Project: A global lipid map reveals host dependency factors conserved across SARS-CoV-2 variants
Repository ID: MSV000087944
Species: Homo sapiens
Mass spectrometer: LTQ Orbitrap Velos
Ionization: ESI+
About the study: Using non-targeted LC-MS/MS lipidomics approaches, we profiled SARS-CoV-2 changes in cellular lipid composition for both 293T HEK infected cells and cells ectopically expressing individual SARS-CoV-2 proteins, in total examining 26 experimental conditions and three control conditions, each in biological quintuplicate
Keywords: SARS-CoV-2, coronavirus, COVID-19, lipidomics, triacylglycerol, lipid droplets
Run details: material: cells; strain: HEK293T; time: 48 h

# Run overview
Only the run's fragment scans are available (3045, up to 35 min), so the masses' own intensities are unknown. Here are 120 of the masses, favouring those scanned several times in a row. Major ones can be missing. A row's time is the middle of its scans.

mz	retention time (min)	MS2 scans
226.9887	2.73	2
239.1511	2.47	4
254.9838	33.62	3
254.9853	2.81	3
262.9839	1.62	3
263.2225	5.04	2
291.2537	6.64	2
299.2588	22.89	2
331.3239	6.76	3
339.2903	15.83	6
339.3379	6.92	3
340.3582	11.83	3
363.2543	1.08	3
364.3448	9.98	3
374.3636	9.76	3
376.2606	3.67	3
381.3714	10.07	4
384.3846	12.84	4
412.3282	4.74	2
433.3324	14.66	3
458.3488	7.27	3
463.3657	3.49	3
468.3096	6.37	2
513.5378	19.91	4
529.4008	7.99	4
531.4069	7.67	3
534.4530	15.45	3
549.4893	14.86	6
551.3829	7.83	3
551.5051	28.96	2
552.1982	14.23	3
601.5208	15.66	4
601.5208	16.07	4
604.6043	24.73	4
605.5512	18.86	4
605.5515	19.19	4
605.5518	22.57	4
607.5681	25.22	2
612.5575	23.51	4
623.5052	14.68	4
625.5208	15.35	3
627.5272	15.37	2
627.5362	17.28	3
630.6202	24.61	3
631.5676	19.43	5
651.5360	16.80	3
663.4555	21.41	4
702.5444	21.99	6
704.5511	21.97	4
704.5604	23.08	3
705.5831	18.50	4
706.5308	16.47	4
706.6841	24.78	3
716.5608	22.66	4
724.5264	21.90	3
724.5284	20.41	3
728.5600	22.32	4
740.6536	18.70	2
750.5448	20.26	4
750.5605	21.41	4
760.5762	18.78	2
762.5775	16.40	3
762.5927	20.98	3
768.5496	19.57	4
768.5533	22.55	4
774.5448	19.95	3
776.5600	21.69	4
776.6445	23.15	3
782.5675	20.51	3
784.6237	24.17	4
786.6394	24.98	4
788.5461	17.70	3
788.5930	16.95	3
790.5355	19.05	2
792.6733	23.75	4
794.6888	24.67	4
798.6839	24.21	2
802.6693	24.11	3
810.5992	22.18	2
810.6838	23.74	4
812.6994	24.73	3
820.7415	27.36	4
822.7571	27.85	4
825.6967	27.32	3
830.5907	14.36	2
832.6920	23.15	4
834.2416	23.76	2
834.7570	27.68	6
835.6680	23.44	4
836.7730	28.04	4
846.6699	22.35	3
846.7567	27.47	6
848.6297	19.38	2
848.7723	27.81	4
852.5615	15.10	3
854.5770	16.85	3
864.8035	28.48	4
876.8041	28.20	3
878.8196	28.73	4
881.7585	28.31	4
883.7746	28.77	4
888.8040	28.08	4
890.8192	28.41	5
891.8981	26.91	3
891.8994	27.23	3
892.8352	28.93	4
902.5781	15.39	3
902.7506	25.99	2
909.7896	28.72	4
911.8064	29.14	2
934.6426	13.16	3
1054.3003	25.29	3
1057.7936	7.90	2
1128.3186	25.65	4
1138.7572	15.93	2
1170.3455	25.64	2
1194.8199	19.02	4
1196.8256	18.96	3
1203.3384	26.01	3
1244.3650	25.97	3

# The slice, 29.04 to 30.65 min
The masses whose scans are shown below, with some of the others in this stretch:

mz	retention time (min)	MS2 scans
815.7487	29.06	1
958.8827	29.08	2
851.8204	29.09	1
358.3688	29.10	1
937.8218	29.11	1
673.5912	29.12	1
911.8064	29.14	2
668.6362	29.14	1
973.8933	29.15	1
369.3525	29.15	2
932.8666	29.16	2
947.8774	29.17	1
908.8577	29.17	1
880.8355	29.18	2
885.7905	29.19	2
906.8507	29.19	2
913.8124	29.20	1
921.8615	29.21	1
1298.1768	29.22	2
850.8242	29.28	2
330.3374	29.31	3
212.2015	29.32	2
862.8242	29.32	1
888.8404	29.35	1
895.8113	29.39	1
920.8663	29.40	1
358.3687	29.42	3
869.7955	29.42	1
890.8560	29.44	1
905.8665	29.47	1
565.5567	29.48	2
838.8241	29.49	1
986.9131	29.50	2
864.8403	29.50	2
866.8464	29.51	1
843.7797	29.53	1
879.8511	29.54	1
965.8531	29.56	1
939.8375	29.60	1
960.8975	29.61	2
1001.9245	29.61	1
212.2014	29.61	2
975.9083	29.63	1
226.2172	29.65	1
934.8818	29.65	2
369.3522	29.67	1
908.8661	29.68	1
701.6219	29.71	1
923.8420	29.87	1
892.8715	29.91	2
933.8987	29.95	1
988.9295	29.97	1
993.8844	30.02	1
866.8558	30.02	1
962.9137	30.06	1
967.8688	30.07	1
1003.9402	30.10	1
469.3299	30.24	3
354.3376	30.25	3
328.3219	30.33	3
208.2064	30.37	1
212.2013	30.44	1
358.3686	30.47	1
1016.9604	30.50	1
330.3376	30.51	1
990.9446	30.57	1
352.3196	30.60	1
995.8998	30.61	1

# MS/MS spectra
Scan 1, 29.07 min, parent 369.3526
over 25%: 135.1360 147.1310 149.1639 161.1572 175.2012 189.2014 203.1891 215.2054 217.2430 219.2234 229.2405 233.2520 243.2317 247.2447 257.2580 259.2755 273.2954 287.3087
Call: Ion formula probably C27H45+. This scan alone may not settle the call. Some main peaks are unassigned, so the spectrum may be mixed.

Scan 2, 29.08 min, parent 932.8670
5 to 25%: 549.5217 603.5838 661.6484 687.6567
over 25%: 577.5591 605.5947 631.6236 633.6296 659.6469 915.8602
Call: Ion formula probably C59H114NO6+. This scan alone may not settle the call.

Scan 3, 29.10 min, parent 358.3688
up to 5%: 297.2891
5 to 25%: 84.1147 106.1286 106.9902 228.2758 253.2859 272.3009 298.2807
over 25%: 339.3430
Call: Ion formula probably C22H48NO2+. Some main peaks are unassigned, so the spectrum may be mixed.

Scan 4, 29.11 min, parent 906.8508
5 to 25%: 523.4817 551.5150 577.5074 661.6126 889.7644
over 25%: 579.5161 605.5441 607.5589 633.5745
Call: Ion formula probably C57H112NO6+. This scan alone may not settle the call. Some main peaks are unassigned, so the spectrum may be mixed.

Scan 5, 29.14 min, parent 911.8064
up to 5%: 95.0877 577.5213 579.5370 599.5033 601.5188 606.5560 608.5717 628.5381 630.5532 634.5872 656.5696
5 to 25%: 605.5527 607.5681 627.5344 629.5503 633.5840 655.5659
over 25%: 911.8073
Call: C57H108NaO6+; most likely C57H108O6 as [M+Na]+. No structure assigned. (p = 0.87). Likely class: Glycerolipids.
Peaks: 577.5213 C37H69O4+; 579.5370 C37H71O4+; 599.5033 C37H68NaO4+; 605.5527 C39H73O4+; 607.5681 C39H75O4+; 627.5344 C39H72NaO4+; 633.5840 C41H77O4+; 655.5659 C41H76NaO4+; 911.8073 C57H108NaO6+ (precursor)

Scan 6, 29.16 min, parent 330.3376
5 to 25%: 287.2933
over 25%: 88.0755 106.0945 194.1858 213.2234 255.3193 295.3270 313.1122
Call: Ion formula probably C20H44NO2+. Some main peaks are unassigned, so the spectrum may be mixed.

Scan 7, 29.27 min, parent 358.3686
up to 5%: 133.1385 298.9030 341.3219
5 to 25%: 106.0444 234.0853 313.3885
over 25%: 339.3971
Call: Ion formula probably C22H48NO2+.

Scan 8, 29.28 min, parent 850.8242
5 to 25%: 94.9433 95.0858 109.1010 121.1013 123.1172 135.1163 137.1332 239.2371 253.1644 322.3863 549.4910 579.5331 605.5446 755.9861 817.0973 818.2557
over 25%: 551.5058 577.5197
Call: Ion formula probably C54H108NO5+. This scan alone may not settle the call.

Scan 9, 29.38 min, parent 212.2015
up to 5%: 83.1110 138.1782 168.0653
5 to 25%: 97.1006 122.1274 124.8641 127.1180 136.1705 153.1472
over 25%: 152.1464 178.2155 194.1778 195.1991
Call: C13H26NO+; most likely C13H25NO as [M+H]+. No structure assigned. Some main peaks are unassigned, so the spectrum may be mixed.

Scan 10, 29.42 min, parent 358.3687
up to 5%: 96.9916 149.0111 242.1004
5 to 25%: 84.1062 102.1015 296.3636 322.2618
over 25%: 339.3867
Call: Composition C22H48NO2+; not identified further.

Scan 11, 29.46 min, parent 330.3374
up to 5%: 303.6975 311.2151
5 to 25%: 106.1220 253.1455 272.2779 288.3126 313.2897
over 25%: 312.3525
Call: Ion formula probably C20H44NO2+. Some main peaks are unassigned, so the spectrum may be mixed.

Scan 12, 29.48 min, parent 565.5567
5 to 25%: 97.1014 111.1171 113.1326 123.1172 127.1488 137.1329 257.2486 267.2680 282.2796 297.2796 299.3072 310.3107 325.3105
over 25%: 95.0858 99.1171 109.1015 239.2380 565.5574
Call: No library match. Tentative formulas, best first: C37H73O3+, score 0.84. Top candidate: [M+H]+ of C37H72O3. If C37H73O3+: peaks explained: 325.3105 C21H41O2+, 297.2796 C19H37O2+, 267.2680 C18H35O+, 257.2486 C16H33O2+, 239.2380 C16H31O+, 137.1329 C10H17+, 127.1488 C9H19+, 123.1172 C9H15+, 113.1326 C8H17+, 111.1171 C8H15+, 109.1015 C8H13+, 99.1171 C7H15+, 97.1014 C7H13+, 95.0858 C7H11+.

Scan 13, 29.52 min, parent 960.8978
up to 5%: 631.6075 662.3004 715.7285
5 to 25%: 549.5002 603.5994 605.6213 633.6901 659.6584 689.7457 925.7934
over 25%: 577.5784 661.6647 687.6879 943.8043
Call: Composition C61H118NO6+; not identified further. This scan alone may not settle the call.

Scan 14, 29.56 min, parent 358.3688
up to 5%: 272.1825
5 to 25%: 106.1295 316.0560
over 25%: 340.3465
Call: Ion formula probably C22H48NO2+. Some main peaks are unassigned, so the spectrum may be mixed.

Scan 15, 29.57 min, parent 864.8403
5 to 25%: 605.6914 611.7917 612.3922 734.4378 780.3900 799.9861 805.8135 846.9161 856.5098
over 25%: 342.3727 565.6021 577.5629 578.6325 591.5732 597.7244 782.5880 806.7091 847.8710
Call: Ion formula probably C55H110NO5+.

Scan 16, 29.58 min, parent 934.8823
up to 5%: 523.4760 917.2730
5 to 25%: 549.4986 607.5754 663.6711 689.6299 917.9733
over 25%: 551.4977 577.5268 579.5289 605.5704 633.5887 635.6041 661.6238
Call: Composition C59H116NO6+; not identified further.

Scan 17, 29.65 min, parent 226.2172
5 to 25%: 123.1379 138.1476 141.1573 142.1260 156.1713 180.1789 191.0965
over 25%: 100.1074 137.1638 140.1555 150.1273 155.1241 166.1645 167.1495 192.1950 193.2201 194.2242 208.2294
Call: Ion formula probably C14H28NO+. This scan alone may not settle the call. Some main peaks are unassigned, so the spectrum may be mixed.

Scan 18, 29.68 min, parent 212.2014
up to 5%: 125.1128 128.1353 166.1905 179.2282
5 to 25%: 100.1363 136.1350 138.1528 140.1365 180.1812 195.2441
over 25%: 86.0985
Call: Ion formula probably C13H26NO+. Some main peaks are unassigned, so the spectrum may be mixed.

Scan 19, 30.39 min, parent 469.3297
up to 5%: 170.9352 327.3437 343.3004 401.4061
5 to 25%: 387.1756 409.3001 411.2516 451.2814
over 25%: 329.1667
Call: Ion formula probably C28H46NaO4+. This scan alone may not settle the call. Some main peaks are unassigned, so the spectrum may be mixed.

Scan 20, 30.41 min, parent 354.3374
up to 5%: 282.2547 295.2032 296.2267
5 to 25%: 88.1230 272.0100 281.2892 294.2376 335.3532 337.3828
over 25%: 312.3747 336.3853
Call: Ion formula probably C22H44NO2+. Some main peaks are unassigned, so the spectrum may be mixed.

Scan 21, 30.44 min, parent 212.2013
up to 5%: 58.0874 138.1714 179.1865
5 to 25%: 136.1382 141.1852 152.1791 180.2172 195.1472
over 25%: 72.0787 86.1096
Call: Ion formula probably C13H26NO+. This scan alone may not settle the call. Some main peaks are unassigned, so the spectrum may be mixed.

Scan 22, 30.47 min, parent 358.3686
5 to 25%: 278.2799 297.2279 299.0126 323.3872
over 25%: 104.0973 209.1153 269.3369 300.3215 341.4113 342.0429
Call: Ion formula probably C22H48NO2+.

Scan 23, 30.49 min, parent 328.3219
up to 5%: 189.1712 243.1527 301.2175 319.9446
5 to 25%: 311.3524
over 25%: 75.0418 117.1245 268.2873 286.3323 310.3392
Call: Ion formula probably C20H42NO2+. Some main peaks are unassigned, so the spectrum may be mixed.

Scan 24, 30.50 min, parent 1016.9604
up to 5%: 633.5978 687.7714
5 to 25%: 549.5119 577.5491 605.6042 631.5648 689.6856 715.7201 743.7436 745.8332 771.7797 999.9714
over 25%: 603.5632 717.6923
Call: Ion formula probably C65H126NO6+.

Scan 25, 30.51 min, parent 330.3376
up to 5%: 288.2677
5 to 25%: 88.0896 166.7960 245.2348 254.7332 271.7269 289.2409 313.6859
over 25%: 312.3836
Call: Ion formula probably C20H44NO2+. Some main peaks are unassigned, so the spectrum may be mixed.

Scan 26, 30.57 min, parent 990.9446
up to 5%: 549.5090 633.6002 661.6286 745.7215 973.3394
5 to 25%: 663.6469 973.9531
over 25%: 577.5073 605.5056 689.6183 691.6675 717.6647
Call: Composition C63H124NO6+; not identified further.

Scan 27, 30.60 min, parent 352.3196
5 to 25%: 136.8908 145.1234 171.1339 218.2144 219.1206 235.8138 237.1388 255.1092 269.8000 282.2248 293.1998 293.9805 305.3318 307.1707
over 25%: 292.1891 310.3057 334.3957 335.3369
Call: Ion formula probably C20H43NNaO2+. Another ion of the same compound would help confirm this. Some main peaks are unassigned, so the spectrum may be mixed.

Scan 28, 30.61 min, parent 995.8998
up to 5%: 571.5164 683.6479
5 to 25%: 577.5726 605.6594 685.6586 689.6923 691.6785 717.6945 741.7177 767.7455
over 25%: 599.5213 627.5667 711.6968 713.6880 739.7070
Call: Composition C63H120NaO6+; not identified further. This scan alone may not settle the call.

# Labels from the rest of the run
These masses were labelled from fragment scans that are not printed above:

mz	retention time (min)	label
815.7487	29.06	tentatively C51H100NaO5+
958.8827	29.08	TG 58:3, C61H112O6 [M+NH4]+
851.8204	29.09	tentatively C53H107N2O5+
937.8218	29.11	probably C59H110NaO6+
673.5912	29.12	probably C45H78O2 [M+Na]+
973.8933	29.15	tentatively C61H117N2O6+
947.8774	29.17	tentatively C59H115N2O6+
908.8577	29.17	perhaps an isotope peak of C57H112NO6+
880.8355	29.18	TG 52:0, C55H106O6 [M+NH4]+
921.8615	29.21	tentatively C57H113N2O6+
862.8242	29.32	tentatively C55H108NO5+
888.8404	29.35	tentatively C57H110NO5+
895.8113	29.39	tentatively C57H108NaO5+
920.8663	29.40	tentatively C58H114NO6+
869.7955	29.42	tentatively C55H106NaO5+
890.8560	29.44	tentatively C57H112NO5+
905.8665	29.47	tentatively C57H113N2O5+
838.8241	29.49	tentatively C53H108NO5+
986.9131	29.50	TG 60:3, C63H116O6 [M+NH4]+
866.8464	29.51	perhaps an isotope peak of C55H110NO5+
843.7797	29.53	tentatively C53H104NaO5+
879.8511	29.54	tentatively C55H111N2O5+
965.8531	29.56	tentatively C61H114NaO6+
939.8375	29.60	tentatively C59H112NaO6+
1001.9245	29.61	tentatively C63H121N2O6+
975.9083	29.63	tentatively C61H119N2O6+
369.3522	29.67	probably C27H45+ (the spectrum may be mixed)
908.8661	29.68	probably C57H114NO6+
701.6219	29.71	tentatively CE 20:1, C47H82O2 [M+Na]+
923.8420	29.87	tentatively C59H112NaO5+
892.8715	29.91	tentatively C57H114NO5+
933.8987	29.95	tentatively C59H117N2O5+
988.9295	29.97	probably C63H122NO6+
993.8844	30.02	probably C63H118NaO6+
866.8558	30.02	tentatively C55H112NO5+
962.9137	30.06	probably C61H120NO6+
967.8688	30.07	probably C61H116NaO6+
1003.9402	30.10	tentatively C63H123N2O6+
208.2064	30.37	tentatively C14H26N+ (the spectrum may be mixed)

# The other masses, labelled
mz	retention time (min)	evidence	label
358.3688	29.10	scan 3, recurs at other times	tentatively C22H48NO2+ (the spectrum may be mixed) (perhaps background, or a peak's tail)
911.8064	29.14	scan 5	probably C57H108O6 [M+Na]+
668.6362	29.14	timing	probably [M+NH4]+ of the molecule that gives 673.5912 (C45H78O2)
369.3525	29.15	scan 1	tentatively C27H45+ (the spectrum may be mixed)
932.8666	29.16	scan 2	tentatively C59H114NO6+
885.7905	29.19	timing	probably [M+Na]+ of the molecule that gives 880.8355 (TG 52:0)
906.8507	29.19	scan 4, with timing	probably [M+NH4]+ of the molecule that gives 911.8064 (C57H108O6)
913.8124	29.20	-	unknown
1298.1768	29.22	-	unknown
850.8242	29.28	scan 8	tentatively C54H108NO5+
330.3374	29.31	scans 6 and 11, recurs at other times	tentatively C20H44NO2+ (the spectrum may be mixed) (perhaps background, or a peak's tail)
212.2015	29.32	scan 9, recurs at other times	probably C13H25NO [M+H]+ (the spectrum may be mixed) (perhaps background, or a peak's tail)
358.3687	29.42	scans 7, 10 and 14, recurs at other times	tentatively C22H48NO2+ (perhaps background, or a peak's tail)
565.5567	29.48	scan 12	unknown
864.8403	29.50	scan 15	tentatively C55H110NO5+
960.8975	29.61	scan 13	probably C61H118NO6+
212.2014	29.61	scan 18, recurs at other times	tentatively C13H26NO+ (the spectrum may be mixed) (perhaps background, or a peak's tail)
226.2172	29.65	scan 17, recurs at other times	tentatively C14H28NO+ (the spectrum may be mixed) (perhaps background, or a peak's tail)
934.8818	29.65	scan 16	probably C59H116NO6+
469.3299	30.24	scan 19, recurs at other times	tentatively C28H46NaO4+ (the spectrum may be mixed) (perhaps background, or a peak's tail)
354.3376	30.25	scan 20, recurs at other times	tentatively C22H44NO2+ (the spectrum may be mixed) (perhaps background, or a peak's tail)
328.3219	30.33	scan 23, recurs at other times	tentatively C20H42NO2+ (the spectrum may be mixed) (perhaps background, or a peak's tail)
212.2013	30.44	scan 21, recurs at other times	tentatively C13H26NO+ (the spectrum may be mixed) (perhaps background, or a peak's tail)
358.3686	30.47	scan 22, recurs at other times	tentatively C22H48NO2+ (perhaps background, or a peak's tail)
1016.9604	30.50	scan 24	tentatively C65H126NO6+
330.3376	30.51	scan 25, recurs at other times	tentatively C20H44NO2+ (the spectrum may be mixed) (perhaps background, or a peak's tail)
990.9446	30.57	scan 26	probably C63H124NO6+
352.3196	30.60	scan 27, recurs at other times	tentatively C20H43NNaO2+ (the spectrum may be mixed) (perhaps background, or a peak's tail)
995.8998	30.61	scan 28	probably C63H120NaO6+

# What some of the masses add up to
- At 29.12 min, 2 masses probably come from one molecule, C45H78O2: 673.5912 [M+Na]+ and 668.6362 [M+NH4]+.
- At 29.14 min, 2 masses probably come from one molecule, C57H108O6: 911.8064 [M+Na]+ and 906.8507 [M+NH4]+.
- At 29.18 min, 2 masses probably come from one molecule, TG 52:0 (C55H106O6): 880.8355 [M+NH4]+ and 885.7905 [M+Na]+.